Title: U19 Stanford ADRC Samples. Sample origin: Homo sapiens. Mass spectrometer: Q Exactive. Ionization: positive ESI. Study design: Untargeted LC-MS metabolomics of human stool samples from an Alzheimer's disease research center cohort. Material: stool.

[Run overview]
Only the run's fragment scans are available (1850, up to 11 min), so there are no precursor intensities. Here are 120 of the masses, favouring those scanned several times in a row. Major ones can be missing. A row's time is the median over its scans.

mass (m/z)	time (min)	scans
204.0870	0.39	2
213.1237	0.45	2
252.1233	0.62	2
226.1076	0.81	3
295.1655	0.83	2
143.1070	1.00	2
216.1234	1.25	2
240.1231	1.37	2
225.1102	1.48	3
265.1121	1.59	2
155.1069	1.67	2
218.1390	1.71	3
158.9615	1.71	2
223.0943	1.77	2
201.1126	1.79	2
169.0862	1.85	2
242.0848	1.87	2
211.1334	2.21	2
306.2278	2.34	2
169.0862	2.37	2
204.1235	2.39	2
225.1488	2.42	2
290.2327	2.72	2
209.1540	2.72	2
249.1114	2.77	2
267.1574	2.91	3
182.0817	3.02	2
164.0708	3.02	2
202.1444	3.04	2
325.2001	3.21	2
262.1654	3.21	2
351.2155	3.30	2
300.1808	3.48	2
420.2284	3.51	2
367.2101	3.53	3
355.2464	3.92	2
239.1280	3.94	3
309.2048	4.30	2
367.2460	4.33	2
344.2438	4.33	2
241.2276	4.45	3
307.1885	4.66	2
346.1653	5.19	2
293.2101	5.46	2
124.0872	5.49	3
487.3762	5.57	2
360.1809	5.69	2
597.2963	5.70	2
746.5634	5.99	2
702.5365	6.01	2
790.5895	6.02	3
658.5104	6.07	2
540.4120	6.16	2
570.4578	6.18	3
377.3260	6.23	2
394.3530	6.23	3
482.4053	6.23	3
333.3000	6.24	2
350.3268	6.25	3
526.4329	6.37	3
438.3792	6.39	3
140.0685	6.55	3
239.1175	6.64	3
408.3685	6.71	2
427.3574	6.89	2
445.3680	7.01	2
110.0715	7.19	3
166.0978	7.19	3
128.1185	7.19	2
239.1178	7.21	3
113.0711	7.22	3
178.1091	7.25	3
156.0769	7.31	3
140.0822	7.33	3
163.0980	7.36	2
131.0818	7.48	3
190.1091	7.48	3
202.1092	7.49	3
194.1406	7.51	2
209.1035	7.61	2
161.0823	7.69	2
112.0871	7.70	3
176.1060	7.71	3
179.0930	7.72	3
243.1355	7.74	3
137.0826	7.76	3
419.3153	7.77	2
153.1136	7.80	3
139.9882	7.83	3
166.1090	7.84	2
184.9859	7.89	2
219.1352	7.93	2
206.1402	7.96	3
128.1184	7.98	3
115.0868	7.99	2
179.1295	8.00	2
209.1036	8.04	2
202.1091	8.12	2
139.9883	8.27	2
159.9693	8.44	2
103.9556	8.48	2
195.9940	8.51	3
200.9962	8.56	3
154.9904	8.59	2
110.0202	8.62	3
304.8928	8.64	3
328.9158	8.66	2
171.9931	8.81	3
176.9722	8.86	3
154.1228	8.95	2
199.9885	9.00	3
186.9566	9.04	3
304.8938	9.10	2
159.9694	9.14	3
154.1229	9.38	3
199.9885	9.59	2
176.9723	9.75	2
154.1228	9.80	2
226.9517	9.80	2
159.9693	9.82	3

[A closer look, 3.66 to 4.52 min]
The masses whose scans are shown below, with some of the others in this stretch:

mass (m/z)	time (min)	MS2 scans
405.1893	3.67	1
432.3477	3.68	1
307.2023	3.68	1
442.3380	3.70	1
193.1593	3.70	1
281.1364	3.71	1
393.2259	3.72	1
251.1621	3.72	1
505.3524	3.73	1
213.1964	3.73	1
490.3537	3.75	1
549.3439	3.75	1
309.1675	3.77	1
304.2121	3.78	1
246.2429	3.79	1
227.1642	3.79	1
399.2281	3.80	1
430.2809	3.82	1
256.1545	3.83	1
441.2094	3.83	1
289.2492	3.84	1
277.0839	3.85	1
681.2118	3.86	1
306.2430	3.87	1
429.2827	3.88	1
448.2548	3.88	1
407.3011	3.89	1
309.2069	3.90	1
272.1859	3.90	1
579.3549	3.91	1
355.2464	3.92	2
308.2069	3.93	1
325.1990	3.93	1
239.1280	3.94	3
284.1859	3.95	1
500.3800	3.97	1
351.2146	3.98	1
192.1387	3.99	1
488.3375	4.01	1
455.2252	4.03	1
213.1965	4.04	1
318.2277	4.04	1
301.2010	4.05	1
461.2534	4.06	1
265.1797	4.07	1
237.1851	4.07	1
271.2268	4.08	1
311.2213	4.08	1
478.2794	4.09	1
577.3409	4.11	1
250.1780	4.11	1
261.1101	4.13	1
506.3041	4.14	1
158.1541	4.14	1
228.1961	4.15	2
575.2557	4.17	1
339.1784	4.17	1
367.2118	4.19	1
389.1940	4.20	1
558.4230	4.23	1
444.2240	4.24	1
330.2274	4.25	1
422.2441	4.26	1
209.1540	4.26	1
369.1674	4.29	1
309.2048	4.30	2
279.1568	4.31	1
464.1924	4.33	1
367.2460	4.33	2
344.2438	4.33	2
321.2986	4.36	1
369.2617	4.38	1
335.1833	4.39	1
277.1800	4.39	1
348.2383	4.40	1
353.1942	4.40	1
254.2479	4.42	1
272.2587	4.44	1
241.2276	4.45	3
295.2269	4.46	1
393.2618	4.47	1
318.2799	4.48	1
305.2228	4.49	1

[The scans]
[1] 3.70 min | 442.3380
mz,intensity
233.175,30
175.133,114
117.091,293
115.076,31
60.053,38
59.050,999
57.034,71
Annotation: Likely PPG (7), CC(O)COC(C)COC(C)COC(C)COC(C)COC(C)COC(C)CO (C21H44O8, [M+NH4]+). Class: Organooxygen compounds.
Structure candidates for C21H44O8 [M+NH4]+, most likely first: 86% PPG (7), CC(O)COC(C)COC(C)COC(C)COC(C)COC(C)COC(C)CO; 3% CC(O)COCC(C)OCC(C)OCC(C)OCC(C)OCC(C)OCC(C)O; 11% something else
Peaks: 175.133 C9H19O3+; 117.091 C6H13O2+; 59.050 C3H7O+; 57.034 C3H5O+

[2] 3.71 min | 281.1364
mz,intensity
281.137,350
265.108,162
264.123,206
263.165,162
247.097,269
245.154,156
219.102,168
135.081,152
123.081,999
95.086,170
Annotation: Low-mass fragments fit 123.081 C8H11O+, 95.086 C7H11+.

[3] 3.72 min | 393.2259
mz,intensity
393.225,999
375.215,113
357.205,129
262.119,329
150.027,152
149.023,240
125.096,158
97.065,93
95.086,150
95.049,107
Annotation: Ion formula probably C20H34NaO6+.
Peaks: 393.225 C20H34NaO6+ precursor; 375.215 C20H32NaO5+ (loss of H2O); 262.119 C13H19NaO4+•; 149.023 C8H5O3+; 125.096 C8H13O+; 97.065 C6H9O+; 95.086 C7H11+; 95.049 C6H7O+

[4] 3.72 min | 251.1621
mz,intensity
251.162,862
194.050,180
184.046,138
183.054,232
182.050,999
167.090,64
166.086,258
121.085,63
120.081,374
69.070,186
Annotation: Low-mass fragments fit 69.070 C5H9+.

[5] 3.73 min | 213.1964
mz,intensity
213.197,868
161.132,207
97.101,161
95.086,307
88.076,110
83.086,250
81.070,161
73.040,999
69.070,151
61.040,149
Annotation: Likely formula C12H24N2O ([M+H]+, ion C12H25N2O+).
Structure candidates for C12H24N2O [M+H]+, most likely first: 20% C=CCCCCCCCCCNC(N)=O (in silico); 80% something else
Peaks: 213.197 C12H25N2O+ precursor; 97.101 C7H13+; 95.086 C7H11+; 88.076 C4H10NO+; 83.086 C6H11+; 81.070 C6H9+; 73.040 C2H5N2O+; 69.070 C5H9+

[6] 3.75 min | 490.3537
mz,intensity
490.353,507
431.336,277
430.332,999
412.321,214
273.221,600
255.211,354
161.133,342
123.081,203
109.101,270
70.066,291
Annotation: Ion formula probably C29H48NO5+. A better scan would help confirm this.
Peaks: 490.353 C29H48NO5+ precursor; 430.332 C27H44NO3+ (loss of C2H4O2); 412.321 C27H42NO2+ (loss of C2H6O3); 273.221 C19H29O+; 255.211 C19H27+; 161.133 C12H17+; 123.081 C8H11O+; 109.101 C8H13+; 70.066 C4H8N+

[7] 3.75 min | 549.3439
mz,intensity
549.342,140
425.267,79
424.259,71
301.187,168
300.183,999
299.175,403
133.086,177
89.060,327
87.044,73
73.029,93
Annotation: Likely formula C32H44N4O4 ([M+H]+, ion C32H45N4O4+). Class: Tetrapyrroles and derivatives. A better scan would help confirm this.
Peaks: 549.342 C32H45N4O4+ precursor; 424.259 C25H34N3O3+; 300.183 C18H24N2O2+•; 299.175 C18H23N2O2+; 87.044 C4H7O2+; 73.029 C3H5O2+

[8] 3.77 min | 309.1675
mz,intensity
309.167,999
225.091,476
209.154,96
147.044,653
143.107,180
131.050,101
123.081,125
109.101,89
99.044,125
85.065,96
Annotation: Likely formula C15H26O5 ([M+Na]+, ion C15H26NaO5+). A better scan would help confirm this.
Peaks: 309.167 C15H26NaO5+ precursor; 209.154 C13H21O2+; 147.044 C9H7O2+; 143.107 C8H15O2+; 131.050 C9H7O+; 123.081 C8H11O+; 109.101 C8H13+; 99.044 C5H7O2+; 85.065 C5H9O+

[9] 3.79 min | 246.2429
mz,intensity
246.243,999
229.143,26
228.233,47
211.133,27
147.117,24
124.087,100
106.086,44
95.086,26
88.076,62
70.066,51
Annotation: Ion formula C14H32NO2+; adduct and structure open.
Peaks: 246.243 C14H32NO2+ precursor; 228.233 C14H30NO+ (loss of H2O); 106.086 C4H12NO2+; 95.086 C7H11+; 88.076 C4H10NO+; 70.066 C4H8N+

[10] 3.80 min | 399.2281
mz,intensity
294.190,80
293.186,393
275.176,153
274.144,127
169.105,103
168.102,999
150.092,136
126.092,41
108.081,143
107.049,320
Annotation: Likely formula C23H30N2O4 ([M+H]+, ion C23H31N2O4+).
Peaks: 293.186 C16H25N2O3+; 275.176 C16H23N2O2+; 274.144 C16H20NO3+; 168.102 C9H14NO2+; 150.092 C9H12NO+; 126.092 C7H12NO+; 108.081 C7H10N+; 107.049 C7H7O+

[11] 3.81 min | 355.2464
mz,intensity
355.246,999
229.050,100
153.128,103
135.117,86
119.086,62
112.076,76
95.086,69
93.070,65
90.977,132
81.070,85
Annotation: Low-mass fragments fit 153.128 C10H17O+, 135.117 C10H15+, 119.086 C9H11+, 112.076 C6H10NO+, 95.086 C7H11+, 93.070 C7H9+, 81.070 C6H9+.

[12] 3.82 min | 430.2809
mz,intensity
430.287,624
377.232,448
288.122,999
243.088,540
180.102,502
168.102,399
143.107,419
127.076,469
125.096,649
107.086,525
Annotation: Ion formula probably C22H40NO7+.
Peaks: 377.232 C22H33O5+ (loss of 2 H2O + NH3); 288.122 C13H20O7+•; 180.102 C10H14NO2+; 168.102 C9H14NO2+; 143.107 C8H15O2+; 127.076 C7H11O2+; 125.096 C8H13O+; 107.086 C8H11+

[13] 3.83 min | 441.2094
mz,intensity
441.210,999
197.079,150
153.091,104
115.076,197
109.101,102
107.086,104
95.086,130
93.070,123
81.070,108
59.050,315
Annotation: Likely formula C20H34O9 ([M+Na]+, ion C20H34NaO9+). A better scan would help confirm this.
Peaks: 441.210 C20H34NaO9+ precursor; 197.079 C8H14NaO4+; 153.091 C9H13O2+; 115.076 C6H11O2+; 109.101 C8H13+; 107.086 C8H11+; 95.086 C7H11+; 93.070 C7H9+; 81.070 C6H9+; 59.050 C3H7O+

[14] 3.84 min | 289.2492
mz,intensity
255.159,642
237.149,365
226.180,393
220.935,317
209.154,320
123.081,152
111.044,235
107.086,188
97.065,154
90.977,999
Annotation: Low-mass fragments fit 97.065 C6H9O+.

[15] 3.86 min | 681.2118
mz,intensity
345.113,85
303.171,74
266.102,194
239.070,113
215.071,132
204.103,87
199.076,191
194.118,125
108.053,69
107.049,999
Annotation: Low-mass fragments fit 107.049 C7H7O+. Tentative formulas, best first: C25H37N4O18+ 0.13; C34H37N2O11S+ 0.08.

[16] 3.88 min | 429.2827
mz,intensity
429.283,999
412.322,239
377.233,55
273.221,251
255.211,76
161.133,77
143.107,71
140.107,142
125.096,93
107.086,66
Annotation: Likely formula C21H42O7 ([M+Na]+, ion C21H42NaO7+). This ion alone may not settle the call.
Peaks: 429.283 C21H42NaO7+ precursor; 273.221 C19H29O+; 255.211 C19H27+; 161.133 C12H17+; 143.107 C8H15O2+; 125.096 C8H13O+; 107.086 C8H11+

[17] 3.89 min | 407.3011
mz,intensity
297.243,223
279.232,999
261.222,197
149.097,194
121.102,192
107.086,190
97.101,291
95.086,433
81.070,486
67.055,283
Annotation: Appears at about the same time as scan 16, and the two masses fit one molecule, C21H42O7, as [M+Na]+ there and [M+H]+ here. The ion is then C21H43O7+.
Peaks: 297.243 C18H33O3+; 279.232 C18H31O2+; 261.222 C18H29O+; 149.097 C10H13O+; 121.102 C9H13+; 107.086 C8H11+; 97.101 C7H13+; 95.086 C7H11+; 81.070 C6H9+; 67.055 C5H7+

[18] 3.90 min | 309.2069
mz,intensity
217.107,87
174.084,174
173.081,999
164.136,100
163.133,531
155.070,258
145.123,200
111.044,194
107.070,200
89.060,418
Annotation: Ion formula probably C18H29O4+. A better scan would help confirm this.
Peaks: 173.081 C8H13O4+; 163.133 C8H19O3+; 155.070 C8H11O3+; 145.123 C8H17O2+; 111.044 C6H7O2+; 107.070 C4H11O3+

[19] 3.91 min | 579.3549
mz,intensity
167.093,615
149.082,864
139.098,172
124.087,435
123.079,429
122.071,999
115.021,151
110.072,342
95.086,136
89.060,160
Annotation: Ion formula probably C33H47N4O5+. A better scan would help confirm this.
Peaks: 167.093 C7H11N4O+; 149.082 C7H9N4+; 139.098 C6H11N4+; 124.087 C6H10N3+; 123.079 C6H9N3+•; 122.071 C6H8N3+; 110.072 C5H8N3+; 95.086 C7H11+

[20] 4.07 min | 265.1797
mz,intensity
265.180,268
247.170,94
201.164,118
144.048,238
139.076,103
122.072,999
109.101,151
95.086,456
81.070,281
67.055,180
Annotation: Ion formula probably C16H25O3+. May be an in-source fragment.
Peaks: 265.180 C16H25O3+ precursor; 247.170 C16H23O2+ (loss of H2O); 201.164 C15H21+ (loss of CH2O2 + H2O); 139.076 C8H11O2+; 109.101 C8H13+; 95.086 C7H11+; 81.070 C6H9+; 67.055 C5H7+

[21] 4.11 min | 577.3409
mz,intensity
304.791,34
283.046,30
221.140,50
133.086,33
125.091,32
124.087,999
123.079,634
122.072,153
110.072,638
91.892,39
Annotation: Low-mass fragments fit 124.087 C6H10N3+, 122.072 C6H8N3+, 110.072 C5H8N3+.

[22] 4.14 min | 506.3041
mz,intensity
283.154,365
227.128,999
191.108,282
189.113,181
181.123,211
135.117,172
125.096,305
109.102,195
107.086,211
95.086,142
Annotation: Low-mass fragments fit 135.117 C10H15+, 125.096 C8H13O+, 109.102 C8H13+, 107.086 C8H11+, 95.086 C7H11+. Tentative formulas, best first: C28H45NO5P+ 0.21.

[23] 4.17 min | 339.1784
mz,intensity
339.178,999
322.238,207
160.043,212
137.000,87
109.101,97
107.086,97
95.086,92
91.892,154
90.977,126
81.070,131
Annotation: Likely formula C16H28O6 ([M+Na]+, ion C16H28NaO6+). This ion alone may not settle the call.
Peaks: 339.178 C16H28NaO6+ precursor; 109.101 C8H13+; 107.086 C8H11+; 95.086 C7H11+; 81.070 C6H9+

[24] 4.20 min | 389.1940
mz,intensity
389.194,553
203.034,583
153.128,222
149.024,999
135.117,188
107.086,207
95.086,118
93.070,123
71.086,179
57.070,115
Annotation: Ion formula probably C20H30NaO6+.
Peaks: 389.194 C20H30NaO6+ precursor; 203.034 C11H7O4+; 153.128 C10H17O+; 149.024 C8H5O3+; 135.117 C10H15+; 107.086 C8H11+; 95.086 C7H11+; 93.070 C7H9+; 71.086 C5H11+; 57.070 C4H9+

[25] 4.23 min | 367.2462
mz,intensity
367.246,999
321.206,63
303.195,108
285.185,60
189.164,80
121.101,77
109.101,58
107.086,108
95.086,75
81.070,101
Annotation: Ion formula probably C19H36NaO5+. A better scan would help confirm this.
Structure candidates for C19H36O5 [M+Na]+, most likely first: 18% bempedoic acid, CC(C)(CCCCCC(O)CCCCCC(C)(C)C(=O)O)C(=O)O; 82% something else
Peaks: 367.246 C19H36NaO5+ precursor; 189.164 C14H21+; 121.101 C9H13+; 109.101 C8H13+; 107.086 C8H11+; 95.086 C7H11+; 81.070 C6H9+

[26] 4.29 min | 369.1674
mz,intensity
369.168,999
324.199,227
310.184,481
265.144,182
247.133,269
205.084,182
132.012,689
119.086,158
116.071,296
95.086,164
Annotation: Low-mass fragments fit 119.086 C9H11+, 116.071 C5H10NO2+, 95.086 C7H11+.

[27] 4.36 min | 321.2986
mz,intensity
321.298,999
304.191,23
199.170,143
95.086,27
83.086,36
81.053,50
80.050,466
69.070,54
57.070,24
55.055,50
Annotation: Likely formula C21H38NO ([M]+, ion C21H38NO+). Class: Pyridines and derivatives. The selected precursor is its M+1 isotope peak.

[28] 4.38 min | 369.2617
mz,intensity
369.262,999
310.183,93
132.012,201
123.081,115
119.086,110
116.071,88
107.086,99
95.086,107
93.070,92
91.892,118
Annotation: Likely formula C19H38O5 ([M+Na]+, ion C19H38NaO5+). This ion alone may not settle the call.
Peaks: 369.262 C19H38NaO5+ precursor; 123.081 C8H11O+; 119.086 C9H11+; 107.086 C8H11+; 95.086 C7H11+; 93.070 C7H9+

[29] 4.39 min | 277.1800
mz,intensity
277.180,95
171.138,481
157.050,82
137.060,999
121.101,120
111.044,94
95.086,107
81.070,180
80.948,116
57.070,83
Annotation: Ion formula C17H25O3+; adduct and structure open.
Peaks: 277.180 C17H25O3+ precursor; 171.138 C10H19O2+; 137.060 C8H9O2+; 121.101 C9H13+; 111.044 C6H7O2+; 95.086 C7H11+; 81.070 C6H9+; 57.070 C4H9+

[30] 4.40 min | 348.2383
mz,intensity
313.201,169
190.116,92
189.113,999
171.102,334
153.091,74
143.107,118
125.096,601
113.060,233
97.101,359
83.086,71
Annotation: Likely formula C17H30O6 ([M+NH4]+, ion C17H34NO6+). Class: Fatty Acyls.
Peaks: 313.201 C17H29O5+ (loss of H2O + NH3); 189.113 C9H17O4+; 171.102 C9H15O3+; 153.091 C9H13O2+; 143.107 C8H15O2+; 125.096 C8H13O+; 113.060 C6H9O2+; 97.101 C7H13+; 83.086 C6H11+

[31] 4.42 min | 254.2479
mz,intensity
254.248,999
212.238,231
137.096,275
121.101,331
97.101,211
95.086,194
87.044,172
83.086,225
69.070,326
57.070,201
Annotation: Ion formula C16H32NO+; adduct and structure open.
Peaks: 254.248 C16H32NO+ precursor; 212.238 C14H30N+ (loss of C2H2O); 137.096 C9H13O+; 121.101 C9H13+; 97.101 C7H13+; 95.086 C7H11+; 83.086 C6H11+; 69.070 C5H9+; 57.070 C4H9+

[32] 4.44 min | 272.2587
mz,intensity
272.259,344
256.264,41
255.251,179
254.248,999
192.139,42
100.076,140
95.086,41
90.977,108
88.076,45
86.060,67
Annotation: Likely formula C16H33NO2 ([M+H]+, ion C16H34NO2+).
Structure candidates for C16H33NO2 [M+H]+, most likely first: 11% CCCCCCCCCCCCN1CCOC(O)C1 (in silico); 89% something else
Peaks: 272.259 C16H34NO2+ precursor; 254.248 C16H32NO+ (loss of H2O); 100.076 C5H10NO+; 95.086 C7H11+; 88.076 C4H10NO+; 86.060 C4H8NO+

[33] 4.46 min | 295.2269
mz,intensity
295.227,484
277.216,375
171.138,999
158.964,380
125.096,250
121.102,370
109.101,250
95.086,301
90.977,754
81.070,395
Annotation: Ion formula C18H31O3+; adduct and structure open.
Peaks: 295.227 C18H31O3+ precursor; 277.216 C18H29O2+ (loss of H2O); 171.138 C10H19O2+; 125.096 C8H13O+; 121.102 C9H13+; 109.101 C8H13+; 95.086 C7H11+; 81.070 C6H9+

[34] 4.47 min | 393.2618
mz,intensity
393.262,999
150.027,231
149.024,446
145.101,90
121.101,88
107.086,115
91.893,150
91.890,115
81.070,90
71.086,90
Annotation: Ion formula C21H38NaO5+; adduct and structure open. A better scan would help confirm this.

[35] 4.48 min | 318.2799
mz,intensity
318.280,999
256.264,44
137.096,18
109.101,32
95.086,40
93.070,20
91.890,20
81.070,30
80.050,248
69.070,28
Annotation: Ion formula C21H36NO+; adduct and structure open.
Peaks: 318.280 C21H36NO+ precursor; 137.096 C9H13O+; 109.101 C8H13+; 95.086 C7H11+; 93.070 C7H9+; 81.070 C6H9+; 80.050 C5H6N+; 69.070 C5H9+

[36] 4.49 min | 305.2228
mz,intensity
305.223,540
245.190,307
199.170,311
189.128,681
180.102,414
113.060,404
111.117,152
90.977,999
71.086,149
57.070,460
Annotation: Low-mass fragments fit 113.060 C6H9O2+, 111.117 C8H15+, 71.086 C5H11+, 57.070 C4H9+.

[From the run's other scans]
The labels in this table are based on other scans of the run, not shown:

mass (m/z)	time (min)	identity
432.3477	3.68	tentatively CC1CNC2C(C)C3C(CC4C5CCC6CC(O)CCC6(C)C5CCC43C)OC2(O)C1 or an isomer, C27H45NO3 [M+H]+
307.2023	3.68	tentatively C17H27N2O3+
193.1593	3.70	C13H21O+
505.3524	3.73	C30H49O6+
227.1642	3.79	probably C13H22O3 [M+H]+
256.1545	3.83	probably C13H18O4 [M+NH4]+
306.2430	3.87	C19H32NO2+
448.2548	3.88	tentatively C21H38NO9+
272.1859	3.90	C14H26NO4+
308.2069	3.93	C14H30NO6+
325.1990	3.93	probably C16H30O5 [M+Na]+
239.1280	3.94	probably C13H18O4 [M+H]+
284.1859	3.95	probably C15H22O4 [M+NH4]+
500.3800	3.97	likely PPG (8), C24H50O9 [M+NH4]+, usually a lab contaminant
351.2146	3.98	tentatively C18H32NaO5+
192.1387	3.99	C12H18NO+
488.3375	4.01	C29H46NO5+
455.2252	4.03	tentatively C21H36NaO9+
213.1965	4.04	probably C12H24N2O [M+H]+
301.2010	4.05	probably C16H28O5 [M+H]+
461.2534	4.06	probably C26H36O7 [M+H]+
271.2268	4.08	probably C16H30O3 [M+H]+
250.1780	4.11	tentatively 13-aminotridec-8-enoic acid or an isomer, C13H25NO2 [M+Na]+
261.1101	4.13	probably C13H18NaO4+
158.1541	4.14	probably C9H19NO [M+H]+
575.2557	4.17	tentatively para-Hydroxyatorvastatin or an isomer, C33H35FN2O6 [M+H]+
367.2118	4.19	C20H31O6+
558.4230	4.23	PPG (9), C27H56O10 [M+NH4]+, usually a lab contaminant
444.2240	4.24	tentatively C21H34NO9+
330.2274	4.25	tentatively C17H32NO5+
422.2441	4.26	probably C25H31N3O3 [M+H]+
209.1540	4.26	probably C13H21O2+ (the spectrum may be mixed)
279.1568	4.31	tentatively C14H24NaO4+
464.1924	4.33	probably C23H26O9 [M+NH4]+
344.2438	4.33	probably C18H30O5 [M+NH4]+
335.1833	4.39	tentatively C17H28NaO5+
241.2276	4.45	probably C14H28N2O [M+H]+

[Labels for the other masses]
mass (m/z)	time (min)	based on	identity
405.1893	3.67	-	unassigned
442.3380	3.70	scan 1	likely PPG (7), C21H44O8 [M+NH4]+, usually a lab contaminant
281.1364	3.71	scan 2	unassigned
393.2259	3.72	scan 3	tentatively C20H34NaO6+
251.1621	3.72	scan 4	unassigned
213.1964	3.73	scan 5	probably C12H24N2O [M+H]+
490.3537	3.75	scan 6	tentatively C29H48NO5+
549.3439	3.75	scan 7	probably C32H44N4O4 [M+H]+
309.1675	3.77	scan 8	probably C15H26O5 [M+Na]+
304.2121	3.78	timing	probably [M+NH4]+ of the molecule that gives 309.1675 (C15H26O5)
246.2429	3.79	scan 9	C14H32NO2+
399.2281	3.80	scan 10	probably C23H30N2O4 [M+H]+
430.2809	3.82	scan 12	tentatively C22H40NO7+
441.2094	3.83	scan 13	probably C20H34O9 [M+Na]+
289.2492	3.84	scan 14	unassigned
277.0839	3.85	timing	probably [M+K]+ of the molecule that gives 256.1545 (C13H18O4)
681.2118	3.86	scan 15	unassigned
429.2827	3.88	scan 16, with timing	probably [M+Na]+ of the molecule that gives 407.3011 (C21H42O7)
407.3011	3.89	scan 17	probably C21H42O7 [M+H]+
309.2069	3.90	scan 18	tentatively C18H29O4+
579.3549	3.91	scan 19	tentatively C33H47N4O5+
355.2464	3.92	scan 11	unassigned
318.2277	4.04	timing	probably [M+NH4]+ of the molecule that gives 301.2010 (C16H28O5)
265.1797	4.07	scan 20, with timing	probably [M+H-2H2O]+ of the molecule that gives 301.2010 (C16H28O5)
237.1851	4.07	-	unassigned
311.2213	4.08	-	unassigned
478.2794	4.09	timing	probably [M+NH4]+ of the molecule that gives 461.2534 (C26H36O7)
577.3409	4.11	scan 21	unassigned
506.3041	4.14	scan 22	unassigned
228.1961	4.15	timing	probably [M+H]+ of the molecule that gives 250.1780 (tentatively 13-aminotridec-8-enoic acid or an isomer)
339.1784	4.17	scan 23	probably C16H28O6 [M+Na]+
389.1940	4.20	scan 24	tentatively C20H30NaO6+
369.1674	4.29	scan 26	unassigned
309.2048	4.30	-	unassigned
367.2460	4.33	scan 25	tentatively C19H36NaO5+
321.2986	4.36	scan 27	perhaps an isotope peak of C21H38NO+
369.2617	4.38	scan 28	probably C19H38O5 [M+Na]+
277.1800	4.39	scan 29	C17H25O3+
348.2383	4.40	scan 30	probably C17H30O6 [M+NH4]+
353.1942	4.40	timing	probably [M+Na]+ of the molecule that gives 348.2383 (C17H30O6)
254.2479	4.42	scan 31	C16H32NO+
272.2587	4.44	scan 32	probably C16H33NO2 [M+H]+
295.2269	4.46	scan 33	C18H31O3+
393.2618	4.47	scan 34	probably C21H38NaO5+
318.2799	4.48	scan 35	C21H36NO+
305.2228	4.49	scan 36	unassigned

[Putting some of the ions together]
- At 3.77 min, 2 masses probably come from one molecule, C15H26O5: 309.1675 [M+Na]+ and 304.2121 [M+NH4]+.
- At 3.83 min, 2 masses probably come from one molecule, C13H18O4: 256.1545 [M+NH4]+ and 277.0839 [M+K]+.
- At 3.89 min, 2 masses probably come from one molecule, C21H42O7: 407.3011 [M+H]+ and 429.2827 [M+Na]+.
- At 4.05 min, 3 masses probably come from one molecule, C16H28O5: 301.2010 [M+H]+, 318.2277 [M+NH4]+ and 265.1797 [M+H-2H2O]+.
- At 4.06 min, 2 masses probably come from one molecule, C26H36O7: 461.2534 [M+H]+ and 478.2794 [M+NH4]+.
- At 4.11 min, 2 masses probably come from one molecule, tentatively 13-aminotridec-8-enoic acid or an isomer (C13H25NO2): 250.1780 [M+Na]+ and 228.1961 [M+H]+.
- At 4.40 min, 2 masses probably come from one molecule, C17H30O6: 348.2383 [M+NH4]+ and 353.1942 [M+Na]+.